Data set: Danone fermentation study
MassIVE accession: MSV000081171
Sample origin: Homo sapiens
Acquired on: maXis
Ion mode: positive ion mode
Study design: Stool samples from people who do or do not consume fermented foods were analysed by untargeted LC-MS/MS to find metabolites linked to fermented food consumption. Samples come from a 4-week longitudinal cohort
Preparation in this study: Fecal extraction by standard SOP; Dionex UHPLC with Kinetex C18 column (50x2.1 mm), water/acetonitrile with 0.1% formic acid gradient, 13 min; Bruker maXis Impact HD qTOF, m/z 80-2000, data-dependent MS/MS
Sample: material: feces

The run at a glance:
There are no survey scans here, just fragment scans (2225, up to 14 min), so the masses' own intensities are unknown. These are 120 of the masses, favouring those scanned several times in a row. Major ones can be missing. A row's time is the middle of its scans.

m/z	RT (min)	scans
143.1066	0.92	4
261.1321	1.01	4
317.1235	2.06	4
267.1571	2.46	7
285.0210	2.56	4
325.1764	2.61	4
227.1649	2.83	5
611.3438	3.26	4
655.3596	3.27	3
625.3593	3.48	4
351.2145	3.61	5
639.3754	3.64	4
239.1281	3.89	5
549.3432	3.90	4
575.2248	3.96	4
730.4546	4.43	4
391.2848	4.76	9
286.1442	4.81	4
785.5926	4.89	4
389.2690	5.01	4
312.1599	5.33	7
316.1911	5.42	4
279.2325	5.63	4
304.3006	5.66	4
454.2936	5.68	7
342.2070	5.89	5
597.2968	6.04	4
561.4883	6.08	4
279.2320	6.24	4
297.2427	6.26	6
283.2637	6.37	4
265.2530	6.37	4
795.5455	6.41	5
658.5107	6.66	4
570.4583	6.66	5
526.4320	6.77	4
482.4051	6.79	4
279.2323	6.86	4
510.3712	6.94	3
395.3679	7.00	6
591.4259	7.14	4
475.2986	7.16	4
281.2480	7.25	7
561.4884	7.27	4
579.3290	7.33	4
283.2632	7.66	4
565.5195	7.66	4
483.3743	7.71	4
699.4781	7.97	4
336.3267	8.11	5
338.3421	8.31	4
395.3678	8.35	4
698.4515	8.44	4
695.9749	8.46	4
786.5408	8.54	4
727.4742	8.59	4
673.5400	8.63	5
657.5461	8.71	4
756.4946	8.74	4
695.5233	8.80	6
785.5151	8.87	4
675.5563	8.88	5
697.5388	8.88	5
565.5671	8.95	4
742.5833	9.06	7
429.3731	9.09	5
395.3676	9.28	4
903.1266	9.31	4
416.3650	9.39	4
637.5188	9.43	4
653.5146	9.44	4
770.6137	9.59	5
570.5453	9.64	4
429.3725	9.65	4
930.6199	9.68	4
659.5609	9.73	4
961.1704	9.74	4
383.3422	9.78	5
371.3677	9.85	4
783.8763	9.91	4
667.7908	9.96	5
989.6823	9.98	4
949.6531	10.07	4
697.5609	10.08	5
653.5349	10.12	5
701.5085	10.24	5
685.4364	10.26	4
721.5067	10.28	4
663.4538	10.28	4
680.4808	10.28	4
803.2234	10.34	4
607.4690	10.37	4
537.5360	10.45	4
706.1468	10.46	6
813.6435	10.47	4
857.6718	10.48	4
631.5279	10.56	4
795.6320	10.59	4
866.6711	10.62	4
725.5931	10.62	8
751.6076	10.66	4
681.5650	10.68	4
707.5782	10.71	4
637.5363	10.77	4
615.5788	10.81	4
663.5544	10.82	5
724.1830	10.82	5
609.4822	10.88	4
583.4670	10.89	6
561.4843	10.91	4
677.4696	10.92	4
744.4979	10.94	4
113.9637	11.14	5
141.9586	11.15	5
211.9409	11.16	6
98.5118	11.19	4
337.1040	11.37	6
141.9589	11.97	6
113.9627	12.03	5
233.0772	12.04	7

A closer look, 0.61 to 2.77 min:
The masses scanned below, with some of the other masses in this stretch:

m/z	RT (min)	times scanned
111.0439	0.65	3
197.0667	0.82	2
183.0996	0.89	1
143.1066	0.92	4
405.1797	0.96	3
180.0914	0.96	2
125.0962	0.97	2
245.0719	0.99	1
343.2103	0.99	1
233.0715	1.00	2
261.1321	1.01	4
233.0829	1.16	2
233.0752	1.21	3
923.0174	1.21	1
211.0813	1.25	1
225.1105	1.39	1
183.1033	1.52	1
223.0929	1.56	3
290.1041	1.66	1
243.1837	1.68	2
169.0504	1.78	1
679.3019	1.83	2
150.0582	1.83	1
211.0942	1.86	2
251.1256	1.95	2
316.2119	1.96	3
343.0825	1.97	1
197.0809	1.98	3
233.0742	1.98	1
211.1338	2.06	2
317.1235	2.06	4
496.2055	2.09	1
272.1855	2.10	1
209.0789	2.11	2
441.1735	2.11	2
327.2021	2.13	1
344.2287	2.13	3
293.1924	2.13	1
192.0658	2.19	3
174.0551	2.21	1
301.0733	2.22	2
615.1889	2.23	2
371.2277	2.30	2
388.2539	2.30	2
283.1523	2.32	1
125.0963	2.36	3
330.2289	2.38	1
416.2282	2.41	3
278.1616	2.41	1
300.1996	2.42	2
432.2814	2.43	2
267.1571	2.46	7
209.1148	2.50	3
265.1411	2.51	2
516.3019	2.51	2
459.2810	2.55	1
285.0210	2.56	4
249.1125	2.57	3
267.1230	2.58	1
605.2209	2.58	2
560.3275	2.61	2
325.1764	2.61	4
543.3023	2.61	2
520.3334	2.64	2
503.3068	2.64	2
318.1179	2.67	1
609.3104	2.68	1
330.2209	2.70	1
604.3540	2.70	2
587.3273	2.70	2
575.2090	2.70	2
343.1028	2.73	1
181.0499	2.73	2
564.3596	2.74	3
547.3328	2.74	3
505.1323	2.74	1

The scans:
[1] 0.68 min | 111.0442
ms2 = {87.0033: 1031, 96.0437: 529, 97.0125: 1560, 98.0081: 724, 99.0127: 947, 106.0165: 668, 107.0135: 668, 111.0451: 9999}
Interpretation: Best ion formula, uncertain: C6H7O2+. A better scan would help confirm this.

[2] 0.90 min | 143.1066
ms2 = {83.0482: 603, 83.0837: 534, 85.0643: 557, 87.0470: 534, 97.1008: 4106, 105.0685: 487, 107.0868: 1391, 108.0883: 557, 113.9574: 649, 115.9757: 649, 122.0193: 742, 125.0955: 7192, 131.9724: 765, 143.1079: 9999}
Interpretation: Mass differences fit H2O to 125.0955, CH2O2 to 97.1008. Ion C8H15O2+, likely [M+H]+ of C8H14O2; structure open. A better scan would help confirm this.
Ranked candidates for C8H14O2 [M+H]+:
- gamma-Octanolactone, CCCCC1CCC(=O)O1 (0.09)
- 3,6-Octanedione, CCC(=O)CCC(=O)CC (0.04)
- 6-methylheptane-2,5-dione, CC(=O)CCC(=O)C(C)C (0.03)
- 3-methylheptane-2,6-dione, CC(=O)CCC(C)C(C)=O (0.03)
- 2,5-Octanedione, CCCC(=O)CCC(C)=O (0.03)
- something else (0.78)

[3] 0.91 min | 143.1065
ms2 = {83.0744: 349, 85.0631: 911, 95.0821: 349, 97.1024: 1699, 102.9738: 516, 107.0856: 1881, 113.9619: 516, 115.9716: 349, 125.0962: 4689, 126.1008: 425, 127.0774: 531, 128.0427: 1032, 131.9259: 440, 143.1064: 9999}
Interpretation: Mass differences fit H2O to 125.0962, 2 H2O to 107.0856. Ion C8H15O2+, likely [M+H]+ of C8H14O2; structure open. A better scan would help confirm this.
Ranked candidates for C8H14O2 [M+H]+:
- CCCC1CCCC(=O)O1 (0.07)
- gamma-Octanolactone, CCCCC1CCC(=O)O1 (0.03)
- 4-hydroxy-6-methylhept-3-en-2-one, CC(=O)C=C(O)CC(C)C (0.03)
- something else (0.87)

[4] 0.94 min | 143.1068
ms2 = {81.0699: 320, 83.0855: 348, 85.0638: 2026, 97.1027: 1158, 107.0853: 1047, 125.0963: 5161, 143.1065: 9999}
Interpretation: Mass differences fit H2O to 125.0963, 2 H2O to 107.0853. Ion C8H15O2+, likely [M+H]+ of C8H14O2; structure open. A better scan would help confirm this.

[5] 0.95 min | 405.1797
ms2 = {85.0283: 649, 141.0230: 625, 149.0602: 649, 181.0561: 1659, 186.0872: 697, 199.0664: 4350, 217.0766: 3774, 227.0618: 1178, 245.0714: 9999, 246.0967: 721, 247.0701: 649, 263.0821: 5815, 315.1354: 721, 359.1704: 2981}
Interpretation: Best ion formula, uncertain: C24H25N2O4+. A better scan would help confirm this.

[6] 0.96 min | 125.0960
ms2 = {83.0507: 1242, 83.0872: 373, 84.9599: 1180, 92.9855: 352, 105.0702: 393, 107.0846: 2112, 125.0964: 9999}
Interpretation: Mass differences fit H2O to 107.0846. The ion is C8H13O+. A better scan would help confirm this.

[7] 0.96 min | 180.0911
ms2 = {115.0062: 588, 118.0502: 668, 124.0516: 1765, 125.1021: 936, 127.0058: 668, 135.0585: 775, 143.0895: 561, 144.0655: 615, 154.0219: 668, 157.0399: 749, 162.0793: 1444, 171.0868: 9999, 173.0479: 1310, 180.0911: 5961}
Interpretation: Formula: undetermined. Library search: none.

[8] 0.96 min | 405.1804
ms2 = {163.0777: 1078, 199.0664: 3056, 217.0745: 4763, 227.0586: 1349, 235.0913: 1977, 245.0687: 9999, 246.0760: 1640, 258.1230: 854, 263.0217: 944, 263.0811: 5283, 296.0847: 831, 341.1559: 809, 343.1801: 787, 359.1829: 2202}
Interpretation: Peaks explained: 343.1801 C23H23N2O+, 263.0811 C16H11N2O2+, 246.0760 C13H12NO4+. Best ion formula, uncertain: C24H25N2O4+.

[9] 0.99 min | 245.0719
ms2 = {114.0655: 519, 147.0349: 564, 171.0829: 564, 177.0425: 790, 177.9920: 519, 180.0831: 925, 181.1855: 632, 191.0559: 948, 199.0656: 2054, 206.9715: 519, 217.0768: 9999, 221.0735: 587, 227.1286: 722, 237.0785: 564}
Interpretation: Mass differences fit CO to 217.0768, CH2O2 to 199.0656. Formula candidates: C13H10FN2O2+ 0.18. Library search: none.

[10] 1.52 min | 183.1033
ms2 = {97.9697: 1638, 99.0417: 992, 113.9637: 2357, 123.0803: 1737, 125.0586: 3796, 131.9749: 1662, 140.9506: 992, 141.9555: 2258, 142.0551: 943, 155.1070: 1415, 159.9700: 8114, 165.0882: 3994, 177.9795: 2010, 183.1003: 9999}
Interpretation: Likely inorganic or metal-containing ion. A better scan would help confirm this.

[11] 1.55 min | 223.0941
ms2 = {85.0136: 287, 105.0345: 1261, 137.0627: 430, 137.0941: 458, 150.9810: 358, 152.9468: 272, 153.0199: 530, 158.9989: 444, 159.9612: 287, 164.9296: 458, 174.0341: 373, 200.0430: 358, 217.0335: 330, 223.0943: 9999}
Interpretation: Mass differences fit C3H2O3 to 137.0941. Best ion formula, uncertain: C10H16NaO4+. A better scan would help confirm this.

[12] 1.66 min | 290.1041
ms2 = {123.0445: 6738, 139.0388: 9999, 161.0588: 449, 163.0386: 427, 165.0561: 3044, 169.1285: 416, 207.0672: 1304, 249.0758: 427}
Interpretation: By mass alone: 139.0388 C7H7O3+, 123.0445 C7H7O2+. Formula: undetermined. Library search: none.

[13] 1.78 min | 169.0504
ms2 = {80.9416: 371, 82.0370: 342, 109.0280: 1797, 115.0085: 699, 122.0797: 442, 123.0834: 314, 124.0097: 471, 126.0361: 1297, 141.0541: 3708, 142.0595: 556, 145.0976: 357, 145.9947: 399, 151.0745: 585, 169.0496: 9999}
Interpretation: Formula: undetermined. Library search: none.

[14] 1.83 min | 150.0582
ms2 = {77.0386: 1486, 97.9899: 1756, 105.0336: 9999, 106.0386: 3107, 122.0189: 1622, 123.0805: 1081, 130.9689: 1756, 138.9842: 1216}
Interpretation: Best ion formula, uncertain: C5H12NO2S+. A better scan would help confirm this.

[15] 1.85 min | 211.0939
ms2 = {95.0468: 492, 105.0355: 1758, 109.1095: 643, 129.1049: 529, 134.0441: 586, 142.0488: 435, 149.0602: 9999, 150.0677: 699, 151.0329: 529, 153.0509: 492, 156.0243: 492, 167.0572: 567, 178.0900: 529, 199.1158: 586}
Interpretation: Best ion formula, uncertain: C9H16NaO4+. A better scan would help confirm this.

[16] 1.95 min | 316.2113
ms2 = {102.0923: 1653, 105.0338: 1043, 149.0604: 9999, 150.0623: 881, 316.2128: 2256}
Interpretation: Ion C16H30NO5+, likely [M+H]+ of C16H29NO5; structure open. A better scan would help confirm this.
Ranked candidates for C16H29NO5 [M+H]+:
- COC(=O)CCC(=O)OCCN1C(C)(C)CC(O)CC1(C)C (0.15)
- COC(=O)CCC(=O)OC1CC(C)(C)N(CCO)C(C)(C)C1 (in silico) (0.04)
- something else (0.81)

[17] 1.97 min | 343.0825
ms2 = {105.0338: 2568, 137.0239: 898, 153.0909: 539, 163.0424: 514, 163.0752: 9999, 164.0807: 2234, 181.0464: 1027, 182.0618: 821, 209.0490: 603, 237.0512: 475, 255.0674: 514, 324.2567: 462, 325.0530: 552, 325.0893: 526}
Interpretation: Best ion formula, uncertain: C18H15O7+. A better scan would help confirm this.

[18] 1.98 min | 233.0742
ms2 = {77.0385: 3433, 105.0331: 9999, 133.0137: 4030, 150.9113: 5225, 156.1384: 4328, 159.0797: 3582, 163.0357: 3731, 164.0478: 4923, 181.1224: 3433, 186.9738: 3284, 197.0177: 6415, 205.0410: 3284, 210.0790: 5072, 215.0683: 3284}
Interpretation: By mass alone: 77.0385 C6H5+. Formula: undetermined. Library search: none.

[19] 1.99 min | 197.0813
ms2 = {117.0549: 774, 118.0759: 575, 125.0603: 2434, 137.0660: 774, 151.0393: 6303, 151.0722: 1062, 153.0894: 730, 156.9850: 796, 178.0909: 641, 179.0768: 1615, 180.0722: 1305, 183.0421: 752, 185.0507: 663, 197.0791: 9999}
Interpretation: Mass differences fit C2H6O to 151.0393. By mass alone: 125.0603 C7H9O2+, 117.0549 C5H9O3+. Formula candidates: C10H13O4+ 0.37. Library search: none.

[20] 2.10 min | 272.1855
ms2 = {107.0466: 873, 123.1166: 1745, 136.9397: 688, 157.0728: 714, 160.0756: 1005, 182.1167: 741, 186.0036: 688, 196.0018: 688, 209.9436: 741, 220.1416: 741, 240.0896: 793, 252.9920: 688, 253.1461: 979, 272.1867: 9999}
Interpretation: Best ion formula, uncertain: C14H26NO4+.

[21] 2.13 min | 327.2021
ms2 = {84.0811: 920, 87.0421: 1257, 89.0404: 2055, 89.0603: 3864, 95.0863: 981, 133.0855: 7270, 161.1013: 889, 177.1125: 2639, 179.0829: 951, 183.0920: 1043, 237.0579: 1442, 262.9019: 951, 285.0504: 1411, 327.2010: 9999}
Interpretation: By mass alone: 89.0603 C4H9O2+, 84.0811 C5H10N+. Often a marker: 89.0603 (polyethylene glycol unit); isomers are possible. Formula: undetermined. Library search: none.

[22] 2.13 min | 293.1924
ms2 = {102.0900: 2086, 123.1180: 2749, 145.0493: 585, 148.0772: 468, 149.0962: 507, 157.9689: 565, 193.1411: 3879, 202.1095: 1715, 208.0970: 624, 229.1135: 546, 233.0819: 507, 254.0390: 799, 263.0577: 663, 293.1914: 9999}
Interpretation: By mass alone: 149.0962 C10H13O+. Formula: undetermined. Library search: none.

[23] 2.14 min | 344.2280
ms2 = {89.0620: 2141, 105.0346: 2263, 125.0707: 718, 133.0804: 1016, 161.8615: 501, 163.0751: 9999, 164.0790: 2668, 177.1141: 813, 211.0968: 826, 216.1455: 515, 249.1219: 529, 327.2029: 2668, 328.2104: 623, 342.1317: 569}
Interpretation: [M+NH4]+ of C14H30O8; best candidate, uncertain: heptaethylene glycol, OCCOCCOCCOCCOCCOCCOCCO.

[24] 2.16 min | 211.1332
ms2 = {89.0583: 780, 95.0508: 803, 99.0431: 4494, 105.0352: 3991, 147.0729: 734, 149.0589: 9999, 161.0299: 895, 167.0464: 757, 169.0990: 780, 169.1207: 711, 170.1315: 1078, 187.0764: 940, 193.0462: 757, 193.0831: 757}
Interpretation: Ion C12H19O3+, likely [M+H]+ of C12H18O3; structure open. A better scan would help confirm this.

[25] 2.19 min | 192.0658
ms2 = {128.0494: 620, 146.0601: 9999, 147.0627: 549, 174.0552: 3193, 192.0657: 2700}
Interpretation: Fragments: 174.0552 C10H8NO2+, 146.0601 C9H8NO+. The ion is C10H10NO3+. Class: Indoles and derivatives.

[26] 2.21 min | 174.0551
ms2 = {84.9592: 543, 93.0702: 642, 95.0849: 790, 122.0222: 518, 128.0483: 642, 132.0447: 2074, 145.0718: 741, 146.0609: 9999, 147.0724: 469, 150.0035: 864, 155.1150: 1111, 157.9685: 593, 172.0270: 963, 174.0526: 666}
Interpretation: Mass differences fit CO to 146.0609, C2H2O to 132.0447. The ion is C10H8NO2+. A better scan would help confirm this.
Ranked candidates:
- (2-oxo-2,3-dihydro-1H-indol-3-yl)acetic acid, O=C(O)CC1C(O)=Nc2ccccc21 as [M+H-H2O]+ (0.23)
- N-Phenylmaleimide, O=C1C=CC(=O)N1c1ccccc1 as [M+H]+ (0.04)
- something else (0.73)

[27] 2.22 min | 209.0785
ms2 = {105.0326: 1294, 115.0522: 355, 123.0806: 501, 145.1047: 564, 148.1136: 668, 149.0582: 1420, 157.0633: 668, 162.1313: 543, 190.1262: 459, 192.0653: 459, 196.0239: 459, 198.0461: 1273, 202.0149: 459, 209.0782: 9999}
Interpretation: Mass differences fit C2H4O2 to 149.0582. Assigned product ions: 149.0582 C7H10NaO2+, 123.0806 C8H11O+. Best ion formula, uncertain: C9H14NaO4+.

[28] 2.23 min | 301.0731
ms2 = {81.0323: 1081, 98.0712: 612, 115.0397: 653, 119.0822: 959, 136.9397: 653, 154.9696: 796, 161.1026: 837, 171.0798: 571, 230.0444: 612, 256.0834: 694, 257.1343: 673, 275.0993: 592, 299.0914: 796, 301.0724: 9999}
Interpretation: Best ion formula, uncertain: C16H14ClN2O2+. A better scan would help confirm this.

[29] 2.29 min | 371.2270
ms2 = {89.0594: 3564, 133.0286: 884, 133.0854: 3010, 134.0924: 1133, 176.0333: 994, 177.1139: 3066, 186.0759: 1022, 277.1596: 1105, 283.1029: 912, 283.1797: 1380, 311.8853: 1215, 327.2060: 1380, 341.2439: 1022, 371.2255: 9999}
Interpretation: By mass alone: 89.0594 C4H9O2+. Often a marker: 89.0594 (polyethylene glycol unit); isomers are possible. Formula: undetermined. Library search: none.

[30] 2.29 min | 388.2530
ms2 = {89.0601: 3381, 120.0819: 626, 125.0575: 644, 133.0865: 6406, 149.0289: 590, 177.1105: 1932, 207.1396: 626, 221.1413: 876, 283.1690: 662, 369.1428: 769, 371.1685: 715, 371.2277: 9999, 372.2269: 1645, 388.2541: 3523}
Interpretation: Mass differences fit NH3 to 371.2277. [M+NH4]+ of C16H34O9, probably Octaethylene glycol, OCCOCCOCCOCCOCCOCCOCCOCCO. A better scan would help confirm this.
Ranked candidates for C16H34O9 [M+NH4]+:
- Octaethylene glycol, OCCOCCOCCOCCOCCOCCOCCOCCO (0.78)
- something else (0.22)

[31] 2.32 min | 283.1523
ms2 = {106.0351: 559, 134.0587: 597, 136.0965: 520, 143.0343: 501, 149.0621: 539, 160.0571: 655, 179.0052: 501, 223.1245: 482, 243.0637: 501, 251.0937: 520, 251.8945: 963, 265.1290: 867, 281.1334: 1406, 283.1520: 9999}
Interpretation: By mass alone: 136.0965 C5H14NO3+. Formula: undetermined. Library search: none.

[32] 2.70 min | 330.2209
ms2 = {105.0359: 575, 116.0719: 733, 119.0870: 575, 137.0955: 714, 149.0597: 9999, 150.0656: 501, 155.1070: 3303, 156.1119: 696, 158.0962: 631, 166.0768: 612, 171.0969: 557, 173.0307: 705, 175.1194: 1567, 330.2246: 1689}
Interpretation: Best ion formula, uncertain: C15H29N4O4+. The selected precursor is its M+1 isotope peak.

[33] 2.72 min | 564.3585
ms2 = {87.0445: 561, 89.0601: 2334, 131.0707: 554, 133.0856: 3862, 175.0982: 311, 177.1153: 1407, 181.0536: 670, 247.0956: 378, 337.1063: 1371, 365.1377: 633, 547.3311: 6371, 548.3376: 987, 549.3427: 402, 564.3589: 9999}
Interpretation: The ion is C24H54NO13+. Class: Organooxygen compounds.

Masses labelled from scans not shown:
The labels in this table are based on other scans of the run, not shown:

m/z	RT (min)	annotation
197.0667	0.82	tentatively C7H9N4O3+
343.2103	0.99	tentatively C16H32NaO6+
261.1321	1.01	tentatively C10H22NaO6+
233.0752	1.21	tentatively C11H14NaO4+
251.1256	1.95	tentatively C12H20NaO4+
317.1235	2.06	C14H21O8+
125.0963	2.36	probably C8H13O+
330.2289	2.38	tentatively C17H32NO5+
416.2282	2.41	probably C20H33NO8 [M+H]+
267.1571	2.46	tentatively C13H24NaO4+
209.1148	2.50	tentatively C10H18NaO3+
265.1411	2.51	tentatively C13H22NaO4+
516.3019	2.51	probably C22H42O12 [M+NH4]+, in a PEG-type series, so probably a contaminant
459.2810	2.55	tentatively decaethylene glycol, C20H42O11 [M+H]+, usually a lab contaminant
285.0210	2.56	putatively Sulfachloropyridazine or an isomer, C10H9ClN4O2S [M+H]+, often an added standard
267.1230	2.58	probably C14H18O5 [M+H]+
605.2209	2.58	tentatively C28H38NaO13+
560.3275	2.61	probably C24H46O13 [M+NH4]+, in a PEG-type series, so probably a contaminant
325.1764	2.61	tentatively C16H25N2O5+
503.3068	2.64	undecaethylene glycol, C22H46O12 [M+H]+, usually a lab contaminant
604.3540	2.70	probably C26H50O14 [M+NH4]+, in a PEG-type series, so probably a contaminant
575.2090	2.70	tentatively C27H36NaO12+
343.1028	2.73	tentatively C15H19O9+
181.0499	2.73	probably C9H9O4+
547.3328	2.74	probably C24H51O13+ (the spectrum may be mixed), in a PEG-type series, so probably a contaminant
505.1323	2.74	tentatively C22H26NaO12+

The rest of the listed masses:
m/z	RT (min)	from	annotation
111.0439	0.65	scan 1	tentatively C6H7O2+
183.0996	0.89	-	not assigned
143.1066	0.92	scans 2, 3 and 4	probably C8H14O2 [M+H]+
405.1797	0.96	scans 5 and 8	tentatively C24H25N2O4+
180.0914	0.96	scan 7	not assigned
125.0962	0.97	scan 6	probably C8H13O+
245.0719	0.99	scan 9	not assigned
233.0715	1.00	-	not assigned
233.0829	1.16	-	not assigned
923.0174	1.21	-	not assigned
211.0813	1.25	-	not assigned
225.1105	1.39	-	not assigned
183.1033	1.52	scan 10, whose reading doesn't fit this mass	not assigned
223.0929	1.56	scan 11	tentatively C10H16NaO4+
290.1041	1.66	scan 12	not assigned
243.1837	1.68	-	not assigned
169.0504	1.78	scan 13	not assigned
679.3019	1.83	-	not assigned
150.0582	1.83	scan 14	tentatively C5H12NO2S+
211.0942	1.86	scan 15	tentatively C9H16NaO4+
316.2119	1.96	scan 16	probably C16H29NO5 [M+H]+
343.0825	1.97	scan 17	tentatively C18H15O7+
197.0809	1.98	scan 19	not assigned
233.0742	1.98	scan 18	not assigned
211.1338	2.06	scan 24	probably C12H18O3 [M+H]+
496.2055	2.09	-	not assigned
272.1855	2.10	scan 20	tentatively C14H26NO4+
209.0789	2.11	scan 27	tentatively C9H14NaO4+
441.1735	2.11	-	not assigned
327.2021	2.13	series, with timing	probably [M+H]+ of the molecule that gives 344.2287 (tentatively heptaethylene glycol), usually a lab contaminant
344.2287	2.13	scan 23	tentatively heptaethylene glycol, C14H30O8 [M+NH4]+, usually a lab contaminant
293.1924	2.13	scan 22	not assigned
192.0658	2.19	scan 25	C10H10NO3+
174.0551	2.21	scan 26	probably C10H8NO2+
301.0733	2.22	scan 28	tentatively C16H14ClN2O2+
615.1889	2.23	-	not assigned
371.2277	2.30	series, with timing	probably [M+H]+ of the molecule that gives 388.2539 (likely Octaethylene glycol), usually a lab contaminant
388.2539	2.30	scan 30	likely Octaethylene glycol, C16H34O9 [M+NH4]+, usually a lab contaminant
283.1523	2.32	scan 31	not assigned
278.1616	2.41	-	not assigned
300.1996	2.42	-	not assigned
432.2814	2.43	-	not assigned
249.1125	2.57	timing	probably [M+H-H2O]+ of the molecule that gives 267.1230 (C14H18O5)
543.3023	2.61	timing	probably [M+H]+ of the molecule that gives 560.3275 (C24H46O13), in a PEG-type series, so probably a contaminant
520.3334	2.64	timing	probably [M+NH4]+ of the molecule that gives 503.3068 (undecaethylene glycol), usually a lab contaminant
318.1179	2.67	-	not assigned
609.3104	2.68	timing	probably [M+Na]+ of the molecule that gives 604.3540 (C26H50O14), in a PEG-type series, so probably a contaminant
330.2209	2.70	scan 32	perhaps an isotope peak of C15H29N4O4+
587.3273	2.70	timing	probably [M+H]+ of the molecule that gives 604.3540 (C26H50O14), in a PEG-type series, so probably a contaminant
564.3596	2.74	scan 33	C24H54NO13+, in a PEG-type series, so probably a contaminant

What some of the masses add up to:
- At 2.13 min, 2 masses probably come from one molecule, tentatively heptaethylene glycol (C14H30O8), usually a lab contaminant: 344.2287 [M+NH4]+ and 327.2021 [M+H]+.
- At 2.30 min, 2 masses probably come from one molecule, likely Octaethylene glycol (C16H34O9), usually a lab contaminant: 388.2539 [M+NH4]+ and 371.2277 [M+H]+.
- At 2.58 min, 2 masses probably come from one molecule, C14H18O5: 267.1230 [M+H]+ and 249.1125 [M+H-H2O]+.
- At 2.61 min, 2 masses probably come from one molecule, C24H46O13, in a PEG-type series, so probably a contaminant: 560.3275 [M+NH4]+ and 543.3023 [M+H]+.
- At 2.64 min, 2 masses probably come from one molecule, undecaethylene glycol (C22H46O12), usually a lab contaminant: 503.3068 [M+H]+ and 520.3334 [M+NH4]+.
- At 2.70 min, 3 masses probably come from one molecule, C26H50O14, in a PEG-type series, so probably a contaminant: 604.3540 [M+NH4]+, 587.3273 [M+H]+ and 609.3104 [M+Na]+.